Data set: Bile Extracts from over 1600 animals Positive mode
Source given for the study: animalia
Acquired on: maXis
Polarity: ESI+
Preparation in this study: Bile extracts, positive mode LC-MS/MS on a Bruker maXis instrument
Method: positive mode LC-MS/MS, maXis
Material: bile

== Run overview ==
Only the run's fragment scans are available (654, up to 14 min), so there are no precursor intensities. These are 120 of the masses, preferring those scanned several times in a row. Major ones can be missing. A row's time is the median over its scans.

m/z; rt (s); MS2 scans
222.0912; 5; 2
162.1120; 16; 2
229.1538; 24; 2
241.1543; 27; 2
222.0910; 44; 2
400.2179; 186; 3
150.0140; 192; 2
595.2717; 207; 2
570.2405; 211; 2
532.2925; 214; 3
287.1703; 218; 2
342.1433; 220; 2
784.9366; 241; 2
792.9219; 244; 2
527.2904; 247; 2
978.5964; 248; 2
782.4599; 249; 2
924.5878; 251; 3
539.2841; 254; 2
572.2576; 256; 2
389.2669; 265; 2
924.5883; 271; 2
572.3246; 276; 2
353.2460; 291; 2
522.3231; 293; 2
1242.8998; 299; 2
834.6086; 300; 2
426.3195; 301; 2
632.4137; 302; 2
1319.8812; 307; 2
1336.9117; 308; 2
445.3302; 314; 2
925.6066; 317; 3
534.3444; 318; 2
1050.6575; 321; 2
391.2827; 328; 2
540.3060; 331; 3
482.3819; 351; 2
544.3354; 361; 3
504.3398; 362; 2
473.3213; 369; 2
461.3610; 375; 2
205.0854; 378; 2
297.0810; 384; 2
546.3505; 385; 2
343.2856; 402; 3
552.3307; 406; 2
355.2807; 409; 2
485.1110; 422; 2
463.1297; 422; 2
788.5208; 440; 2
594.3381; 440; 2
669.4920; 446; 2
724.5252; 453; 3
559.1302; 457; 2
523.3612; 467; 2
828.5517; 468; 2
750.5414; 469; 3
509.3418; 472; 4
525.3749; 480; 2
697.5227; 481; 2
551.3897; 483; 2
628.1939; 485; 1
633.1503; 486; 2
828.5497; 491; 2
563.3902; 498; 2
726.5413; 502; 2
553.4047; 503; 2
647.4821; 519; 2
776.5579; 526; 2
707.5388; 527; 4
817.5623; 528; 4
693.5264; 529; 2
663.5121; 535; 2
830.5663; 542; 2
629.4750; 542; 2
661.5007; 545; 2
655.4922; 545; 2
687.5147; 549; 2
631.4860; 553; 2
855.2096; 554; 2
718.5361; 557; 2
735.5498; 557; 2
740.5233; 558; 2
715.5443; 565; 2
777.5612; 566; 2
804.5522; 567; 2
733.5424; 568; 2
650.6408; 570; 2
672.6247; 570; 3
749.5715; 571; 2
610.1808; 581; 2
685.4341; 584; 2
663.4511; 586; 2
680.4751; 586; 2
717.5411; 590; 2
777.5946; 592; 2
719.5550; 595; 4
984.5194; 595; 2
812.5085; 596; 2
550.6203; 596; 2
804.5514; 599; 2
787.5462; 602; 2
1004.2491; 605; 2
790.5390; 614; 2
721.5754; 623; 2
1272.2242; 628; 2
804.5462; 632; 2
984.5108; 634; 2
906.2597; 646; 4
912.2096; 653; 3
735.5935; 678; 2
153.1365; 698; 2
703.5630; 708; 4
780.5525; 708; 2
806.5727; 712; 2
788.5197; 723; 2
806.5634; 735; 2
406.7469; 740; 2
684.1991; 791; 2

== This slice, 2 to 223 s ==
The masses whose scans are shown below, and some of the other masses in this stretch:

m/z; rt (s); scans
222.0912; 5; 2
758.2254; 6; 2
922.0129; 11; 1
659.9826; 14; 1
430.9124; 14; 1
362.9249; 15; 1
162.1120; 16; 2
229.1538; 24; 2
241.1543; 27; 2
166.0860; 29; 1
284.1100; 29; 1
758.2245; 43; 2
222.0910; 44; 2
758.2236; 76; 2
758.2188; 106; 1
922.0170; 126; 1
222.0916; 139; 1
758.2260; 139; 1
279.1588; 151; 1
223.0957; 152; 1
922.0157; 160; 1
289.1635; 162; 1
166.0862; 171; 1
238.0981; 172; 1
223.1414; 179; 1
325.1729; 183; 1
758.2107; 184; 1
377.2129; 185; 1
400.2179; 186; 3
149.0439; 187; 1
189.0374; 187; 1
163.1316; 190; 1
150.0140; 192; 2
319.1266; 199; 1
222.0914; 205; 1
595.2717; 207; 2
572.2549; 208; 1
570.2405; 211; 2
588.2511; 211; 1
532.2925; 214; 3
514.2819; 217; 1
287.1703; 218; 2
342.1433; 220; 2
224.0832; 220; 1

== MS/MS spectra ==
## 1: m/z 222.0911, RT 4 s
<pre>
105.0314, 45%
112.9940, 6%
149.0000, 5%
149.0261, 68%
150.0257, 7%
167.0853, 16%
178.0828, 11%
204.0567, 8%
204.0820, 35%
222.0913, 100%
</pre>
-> Tentative composition C15H12NO+.
Possible structures for C15H11NO [M+H]+ (probability):
N-(2-ethynylphenyl)benzamide, C#Cc1ccccc1NC(=O)c1ccccc1, p=0.23
2,5-Diphenyloxazole, c1ccc(-c2cnc(-c3ccccc3)o2)cc1, p=0.06
other, p=0.71
Peak formulas, by exact mass:
167.0853 C13H11+ (C2HNO lost)
204.0820 C15H10N+ (H2O lost)
222.0913 precursor

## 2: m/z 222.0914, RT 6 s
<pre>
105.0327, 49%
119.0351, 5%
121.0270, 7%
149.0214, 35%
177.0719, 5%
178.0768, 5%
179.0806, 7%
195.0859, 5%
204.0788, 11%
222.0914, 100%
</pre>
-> Tentative composition C15H12NO+.
Peak formulas, by exact mass:
105.0327 C7H5O+ (C8H7N lost)
204.0788 C15H10N+ (H2O lost)
222.0914 precursor

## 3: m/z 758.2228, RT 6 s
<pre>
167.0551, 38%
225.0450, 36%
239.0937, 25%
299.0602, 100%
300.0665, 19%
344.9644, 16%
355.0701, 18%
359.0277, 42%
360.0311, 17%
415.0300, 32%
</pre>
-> Reads as siloxane background ion.

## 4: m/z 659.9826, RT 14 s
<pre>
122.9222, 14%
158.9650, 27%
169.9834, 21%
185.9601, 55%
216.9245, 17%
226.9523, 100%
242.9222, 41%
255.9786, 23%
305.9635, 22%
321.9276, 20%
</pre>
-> Reads as inorganic or metal-containing ion. This scan alone may not settle the call.

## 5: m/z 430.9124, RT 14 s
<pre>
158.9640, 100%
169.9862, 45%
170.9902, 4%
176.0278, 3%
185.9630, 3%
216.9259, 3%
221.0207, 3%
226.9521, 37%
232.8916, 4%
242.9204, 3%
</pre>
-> Reads as salt cluster ion.

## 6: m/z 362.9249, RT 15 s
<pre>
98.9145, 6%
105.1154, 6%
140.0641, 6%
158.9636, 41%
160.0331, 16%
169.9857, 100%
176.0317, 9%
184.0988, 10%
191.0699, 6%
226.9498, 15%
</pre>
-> Reads as salt cluster ion. This scan alone may not settle the call.

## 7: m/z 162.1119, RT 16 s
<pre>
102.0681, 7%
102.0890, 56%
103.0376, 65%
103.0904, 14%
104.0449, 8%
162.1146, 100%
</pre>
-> Losses from the precursor: C3H9N to 103.0376. By mass alone: 103.0376 C4H7O3+.

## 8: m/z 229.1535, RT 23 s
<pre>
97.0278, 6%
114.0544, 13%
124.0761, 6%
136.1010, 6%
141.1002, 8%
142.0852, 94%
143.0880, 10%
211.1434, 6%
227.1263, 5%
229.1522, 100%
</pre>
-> C11H21N2O3+; most likely C11H20N2O3 as [M+H]+. No structure assigned. Likely class: Carboxylic acids and derivatives.
Peak formulas, by exact mass:
97.0278 C5H5O2+ (C6H16N2O lost)
114.0544 C5H8NO2+ (C6H13NO lost)
124.0761 C7H10NO+ (C4H11NO2 lost)
142.0852 C7H12NO2+ (C4H9NO lost)
211.1434 C11H19N2O2+ (H2O lost)
229.1522 precursor

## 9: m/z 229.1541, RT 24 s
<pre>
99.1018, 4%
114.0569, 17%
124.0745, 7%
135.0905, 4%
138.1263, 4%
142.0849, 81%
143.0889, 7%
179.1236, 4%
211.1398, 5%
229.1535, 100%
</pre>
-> [M]+ of C11H21N2O3; best candidate, uncertain: Tmap, CC(C(=O)N1CCCC1C(=O)[O-])[N+](C)(C)C. This scan alone may not settle the call.
Possible structures for C11H20N2O3 [M]+ (probability):
Tmap, CC(C(=O)N1CCCC1C(=O)[O-])[N+](C)(C)C, p=0.63
other, p=0.37
Peak formulas, by exact mass:
124.0745 C7H10NO+ (C4H11NO2 lost)
135.0905 C8H11N2+
138.1263 C9H16N+ (C2H5NO3 lost)
142.0849 C7H12NO2+ (C4H9NO lost)
229.1535 precursor

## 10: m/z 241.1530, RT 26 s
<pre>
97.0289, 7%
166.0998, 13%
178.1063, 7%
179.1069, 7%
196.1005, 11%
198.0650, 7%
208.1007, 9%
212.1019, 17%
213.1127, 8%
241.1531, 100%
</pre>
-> Composition C12H21N2O3+; not identified further. This scan alone may not settle the call.

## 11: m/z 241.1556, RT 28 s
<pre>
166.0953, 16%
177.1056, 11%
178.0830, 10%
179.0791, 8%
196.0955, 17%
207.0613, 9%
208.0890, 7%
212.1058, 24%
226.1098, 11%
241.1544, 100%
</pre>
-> Tentative composition C12H21N2O3+. This scan alone may not settle the call.

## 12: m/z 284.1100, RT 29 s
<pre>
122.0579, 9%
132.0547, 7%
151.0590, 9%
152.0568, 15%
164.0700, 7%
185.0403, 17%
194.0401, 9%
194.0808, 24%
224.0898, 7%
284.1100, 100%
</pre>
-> Losses from the precursor: C2H4O2 to 224.0898, C6H10O5 to 122.0579.

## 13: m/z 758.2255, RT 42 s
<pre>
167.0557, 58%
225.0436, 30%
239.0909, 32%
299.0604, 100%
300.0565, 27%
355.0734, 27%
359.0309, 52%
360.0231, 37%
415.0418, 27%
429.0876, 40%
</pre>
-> Tentative composition C36H40NO17+.
Peak formulas, by exact mass:
167.0557 C5H11O6+
239.0909 C12H15O5+
299.0604 C9H15O11+
300.0565 C8H14NO11+
429.0876 C14H21O15+

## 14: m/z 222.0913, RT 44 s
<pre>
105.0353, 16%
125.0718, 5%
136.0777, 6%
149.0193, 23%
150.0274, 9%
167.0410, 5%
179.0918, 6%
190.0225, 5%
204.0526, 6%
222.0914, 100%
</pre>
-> Tentative composition C15H12NO+. This scan alone may not settle the call.

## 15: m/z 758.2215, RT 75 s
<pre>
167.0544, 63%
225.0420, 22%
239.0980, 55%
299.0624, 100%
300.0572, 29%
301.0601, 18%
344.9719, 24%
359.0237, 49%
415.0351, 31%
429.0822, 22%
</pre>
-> Reads as siloxane background ion.

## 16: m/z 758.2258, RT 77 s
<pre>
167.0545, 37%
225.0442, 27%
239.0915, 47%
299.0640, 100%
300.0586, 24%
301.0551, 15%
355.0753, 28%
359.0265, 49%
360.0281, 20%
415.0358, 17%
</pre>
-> Reads as siloxane background ion.

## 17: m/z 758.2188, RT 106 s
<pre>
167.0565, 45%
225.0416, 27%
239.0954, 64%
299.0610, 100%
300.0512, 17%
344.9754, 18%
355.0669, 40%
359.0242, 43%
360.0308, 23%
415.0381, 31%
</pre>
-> Reads as siloxane background ion.

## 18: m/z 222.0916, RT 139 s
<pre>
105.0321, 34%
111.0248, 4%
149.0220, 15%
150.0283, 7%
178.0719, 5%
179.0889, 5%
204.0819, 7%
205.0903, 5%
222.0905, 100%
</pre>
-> Tentative composition C15H12NO+.

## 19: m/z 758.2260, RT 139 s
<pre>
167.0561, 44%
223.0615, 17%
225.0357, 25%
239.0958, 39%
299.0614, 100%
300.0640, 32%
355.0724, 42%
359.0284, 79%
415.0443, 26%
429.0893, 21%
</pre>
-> Reads as siloxane background ion.

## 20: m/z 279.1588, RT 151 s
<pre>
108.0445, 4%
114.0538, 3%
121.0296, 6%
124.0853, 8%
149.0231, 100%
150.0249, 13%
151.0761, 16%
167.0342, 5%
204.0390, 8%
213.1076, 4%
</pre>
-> C16H23O4+; most likely C16H22O4 as [M+H]+. No structure assigned. Likely class: Benzene and substituted derivatives.
Possible structures for C16H22O4 [M+H]+ (probability):
Diisobutyl phthalate, CC(C)COC(=O)c1ccccc1C(=O)OCC(C)C, p=0.07
Octyl hydrogen phthalate, CCCCCCCCOC(=O)c1ccccc1C(=O)O, p=0.03
other, p=0.90
Peak formulas, by exact mass:
149.0231 C8H5O3+ (C8H18O lost)
151.0761 C9H11O2+ (C7H12O2 lost)
167.0342 C8H7O4+ (C8H16 lost)

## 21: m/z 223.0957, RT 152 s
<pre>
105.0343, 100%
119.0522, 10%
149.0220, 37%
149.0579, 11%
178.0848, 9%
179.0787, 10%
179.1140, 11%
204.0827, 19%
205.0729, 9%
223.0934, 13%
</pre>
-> Tentative composition C12H15O4+.
Peak formulas, by exact mass:
105.0343 C7H5O+ (C5H10O3 lost)
149.0220 C8H5O3+ (C4H10O lost)
223.0934 precursor

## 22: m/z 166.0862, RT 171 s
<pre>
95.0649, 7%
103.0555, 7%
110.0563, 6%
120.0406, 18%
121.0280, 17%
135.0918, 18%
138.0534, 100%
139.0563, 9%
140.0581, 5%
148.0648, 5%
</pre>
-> C9H12NO2+; most likely C9H11NO2 as [M+H]+. No structure assigned. This scan alone may not settle the call.
Possible structures for C9H11NO2 [M+H]+ (probability):
benzocaine, CCOC(=O)c1ccc(N)cc1, p=0.13
ethyl 4-hydroxybenzenecarboximidate, CCOC(=N)c1ccc(O)cc1, p=0.08
Ethyl 3-aminobenzoate, CCOC(=O)c1cccc(N)c1, p=0.07
other, p=0.72
Peak formulas, by exact mass:
103.0555 C8H7+ (CH5NO2 lost)
121.0280 C7H5O2+ (C2H7N lost)
138.0534 C7H8NO2+ (C2H4 lost)

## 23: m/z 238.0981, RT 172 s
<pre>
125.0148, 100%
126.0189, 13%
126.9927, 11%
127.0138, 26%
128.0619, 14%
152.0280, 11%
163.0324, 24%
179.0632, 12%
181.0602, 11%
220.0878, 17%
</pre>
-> [M+H]+ of C13H16ClNO; best candidate, uncertain: Ketamine, CNC1(c2ccccc2Cl)CCCCC1=O. Likely class: Benzene and substituted derivatives. This scan alone may not settle the call.
Possible structures for C13H16ClNO [M+H]+ (probability):
Ketamine, CNC1(c2ccccc2Cl)CCCCC1=O, p=0.61
1-(2-chlorophenyl)-2-methyliminocyclohexan-1-ol, CN=C1CCCCC1(O)c1ccccc1Cl, p=0.15
2-(2-chlorophenyl)-3-(methylamino)cyclohexan-1-one, CNC1CCCC(=O)C1c1ccccc1Cl, p=0.04
other, p=0.20
Peak formulas, by exact mass:
125.0148 C7H6Cl+ (C6H11NO lost)
179.0632 C11H12Cl+ (C2H5NO lost)
220.0878 C13H15ClN+ (H2O lost)

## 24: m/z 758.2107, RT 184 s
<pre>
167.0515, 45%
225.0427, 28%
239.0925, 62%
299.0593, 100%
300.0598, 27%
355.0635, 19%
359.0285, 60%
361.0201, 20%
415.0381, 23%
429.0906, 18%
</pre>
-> Tentative composition C32H40NO20+.
Peak formulas, by exact mass:
239.0925 C12H15O5+
299.0593 C9H15O11+
355.0635 C15H15O10+
361.0201 C16H9O10+

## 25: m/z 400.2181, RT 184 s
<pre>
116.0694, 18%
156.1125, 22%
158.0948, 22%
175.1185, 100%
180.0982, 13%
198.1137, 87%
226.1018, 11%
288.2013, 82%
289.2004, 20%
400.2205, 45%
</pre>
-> By mass alone: 116.0694 C5H10NO2+.

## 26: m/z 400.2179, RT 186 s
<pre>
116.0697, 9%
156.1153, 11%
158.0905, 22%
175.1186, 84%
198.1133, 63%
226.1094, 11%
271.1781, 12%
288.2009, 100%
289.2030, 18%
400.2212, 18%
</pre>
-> Losses from the precursor: C5H7NO3 to 271.1781. By mass alone: 116.0697 C5H10NO2+.

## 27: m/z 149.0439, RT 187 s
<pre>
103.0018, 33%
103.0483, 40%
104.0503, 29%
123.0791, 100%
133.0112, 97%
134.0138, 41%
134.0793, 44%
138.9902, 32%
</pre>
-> Tentative composition C5H9O5+. This scan alone may not settle the call. Some main peaks are unassigned, so the spectrum may be mixed.

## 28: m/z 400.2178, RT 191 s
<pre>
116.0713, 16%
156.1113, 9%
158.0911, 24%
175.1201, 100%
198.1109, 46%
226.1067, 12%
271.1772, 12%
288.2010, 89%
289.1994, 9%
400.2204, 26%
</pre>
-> Losses from the precursor: C5H7NO3 to 271.1772. By mass alone: 116.0713 C5H10NO2+.

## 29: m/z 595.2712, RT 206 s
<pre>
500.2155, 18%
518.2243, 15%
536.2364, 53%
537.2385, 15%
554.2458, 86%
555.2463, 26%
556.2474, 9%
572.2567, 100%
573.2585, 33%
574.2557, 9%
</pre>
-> Tentative composition C26H47N2O9S2+. This ion alone may not settle the call.

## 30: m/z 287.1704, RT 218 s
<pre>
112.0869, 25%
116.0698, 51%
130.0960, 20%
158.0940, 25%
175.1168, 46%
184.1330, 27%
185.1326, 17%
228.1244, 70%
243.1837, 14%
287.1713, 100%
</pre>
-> C12H23N4O4+; most likely C12H22N4O4 as [M+H]+. No structure assigned. Likely class: Carboxylic acids and derivatives.
Peak formulas, by exact mass:
112.0869 C5H10N3+ (C7H13NO4 lost)
116.0698 C5H10NO2+ (C7H13N3O2 lost)
130.0960 C5H12N3O+ (C7H11NO3 lost)
184.1330 C10H18NO2+ (C2H5N3O2 lost)
228.1244 C11H18NO4+ (CH5N3 lost)
287.1713 precursor

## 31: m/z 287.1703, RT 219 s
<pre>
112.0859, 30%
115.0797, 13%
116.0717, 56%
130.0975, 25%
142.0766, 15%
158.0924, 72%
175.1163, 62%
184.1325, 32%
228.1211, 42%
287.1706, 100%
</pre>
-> C12H23N4O4+; most likely C12H22N4O4 as [M+H]+. No structure assigned. Likely class: Carboxylic acids and derivatives.
Peak formulas, by exact mass:
112.0859 C5H10N3+ (C7H13NO4 lost)
116.0717 C5H10NO2+ (C7H13N3O2 lost)
130.0975 C5H12N3O+ (C7H11NO3 lost)
158.0924 C6H12N3O2+ (C6H11NO2 lost)
184.1325 C10H18NO2+ (C2H5N3O2 lost)
287.1706 precursor

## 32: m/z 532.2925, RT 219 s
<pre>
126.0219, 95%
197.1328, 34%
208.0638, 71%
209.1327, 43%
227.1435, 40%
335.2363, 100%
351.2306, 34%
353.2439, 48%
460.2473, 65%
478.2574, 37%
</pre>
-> C26H46NO8S+; most likely C26H45NO8S as [M+H]+. No structure assigned.
Possible structures for C26H45NO8S [M+H]+ (probability):
CC(CCC(=O)NCCS(=O)(=O)O)C1CCC2C3C(O)CC4C(O)C(O)CCC4(C)C3CC(O)C12C, p=0.23
CC(CCC(=O)NCCS(=O)(=O)O)C1CCC2(O)C3C(O)CC4CC(O)CC(O)C4(C)C3CCC12C, p=0.12
other, p=0.65
Peak formulas, by exact mass:
126.0219 C2H8NO3S+
197.1328 C15H17+
208.0638 C7H14NO4S+
209.1327 C16H17+
227.1435 C16H19O+
335.2363 C24H31O+
351.2306 C24H31O2+
353.2439 C24H33O2+

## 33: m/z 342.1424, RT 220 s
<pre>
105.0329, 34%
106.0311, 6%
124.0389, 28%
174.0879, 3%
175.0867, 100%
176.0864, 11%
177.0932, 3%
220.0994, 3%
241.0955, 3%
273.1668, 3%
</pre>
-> Tentative composition C18H20N3O4+.
Peak formulas, by exact mass:
105.0329 C7H5O+
124.0389 C6H6NO2+
175.0867 C10H11N2O+ (C8H9NO3 lost)

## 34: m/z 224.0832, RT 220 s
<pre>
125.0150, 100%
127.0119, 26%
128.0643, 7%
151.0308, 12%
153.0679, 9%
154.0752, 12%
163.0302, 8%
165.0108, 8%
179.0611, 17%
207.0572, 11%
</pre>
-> Composition C12H15ClNO+; not identified further. Likely class: Benzene and substituted derivatives.
Peak formulas, by exact mass:
125.0150 C7H6Cl+ (C5H9NO lost)
151.0308 C9H8Cl+ (C3H7NO lost)
163.0302 C10H8Cl+ (C2H7NO lost)
165.0108 C9H6ClO+ (C3H9N lost)
179.0611 C11H12Cl+ (CH3NO lost)
207.0572 C12H12ClO+ (NH3 lost)

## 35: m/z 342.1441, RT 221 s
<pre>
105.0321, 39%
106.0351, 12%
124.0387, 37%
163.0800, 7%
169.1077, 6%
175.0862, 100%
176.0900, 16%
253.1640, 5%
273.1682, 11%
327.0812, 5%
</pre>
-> Tentative composition C18H20N3O4+.
Peak formulas, by exact mass:
124.0387 C6H6NO2+
175.0862 C10H11N2O+ (C8H9NO3 lost)

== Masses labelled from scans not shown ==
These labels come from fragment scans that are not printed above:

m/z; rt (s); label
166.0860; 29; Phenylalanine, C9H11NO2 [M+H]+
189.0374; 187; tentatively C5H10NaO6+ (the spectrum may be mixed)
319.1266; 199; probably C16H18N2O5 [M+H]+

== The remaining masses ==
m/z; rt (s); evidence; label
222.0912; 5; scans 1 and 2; tentatively C15H12NO+
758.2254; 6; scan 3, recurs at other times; probably a siloxane background ion (perhaps background, or a peak's tail)
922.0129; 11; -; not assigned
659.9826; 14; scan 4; probably an inorganic or metal-containing ion
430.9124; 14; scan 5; probably a salt cluster ion
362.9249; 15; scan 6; probably a salt cluster ion
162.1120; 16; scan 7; not assigned
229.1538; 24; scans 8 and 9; tentatively Tmap, C11H21N2O3 [M]+
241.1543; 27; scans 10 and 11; probably C12H21N2O3+
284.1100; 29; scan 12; not assigned
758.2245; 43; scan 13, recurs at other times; tentatively C36H40NO17+ (perhaps background, or a peak's tail)
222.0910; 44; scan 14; tentatively C15H12NO+
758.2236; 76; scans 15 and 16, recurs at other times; probably a siloxane background ion (perhaps background, or a peak's tail)
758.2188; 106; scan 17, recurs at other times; probably a siloxane background ion (perhaps background, or a peak's tail)
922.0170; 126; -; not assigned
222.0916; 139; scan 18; tentatively C15H12NO+
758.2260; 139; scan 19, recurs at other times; probably a siloxane background ion (perhaps background, or a peak's tail)
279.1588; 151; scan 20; probably C16H22O4 [M+H]+
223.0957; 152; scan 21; tentatively C12H15O4+
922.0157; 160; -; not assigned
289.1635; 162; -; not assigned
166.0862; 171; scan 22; probably C9H11NO2 [M+H]+
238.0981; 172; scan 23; tentatively Ketamine, C13H16ClNO [M+H]+
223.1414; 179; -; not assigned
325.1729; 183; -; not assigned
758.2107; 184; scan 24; tentatively C32H40NO20+
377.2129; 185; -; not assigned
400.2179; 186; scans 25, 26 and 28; not assigned
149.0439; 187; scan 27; tentatively C5H9O5+ (the spectrum may be mixed)
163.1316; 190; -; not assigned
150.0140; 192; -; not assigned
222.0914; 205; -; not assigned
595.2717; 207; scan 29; tentatively C26H47N2O9S2+
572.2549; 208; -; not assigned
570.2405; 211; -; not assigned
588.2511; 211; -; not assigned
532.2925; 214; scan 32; probably C26H45NO8S [M+H]+
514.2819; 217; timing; probably [M+H-H2O]+ of the molecule that gives 532.2925 (C26H45NO8S)
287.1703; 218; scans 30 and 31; probably C12H22N4O4 [M+H]+
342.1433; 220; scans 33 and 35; tentatively C18H20N3O4+
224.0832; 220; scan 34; C12H15ClNO+

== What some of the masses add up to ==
- At 214 s, 2 masses probably come from one molecule, C26H45NO8S: 532.2925 [M+H]+ and 514.2819 [M+H-H2O]+.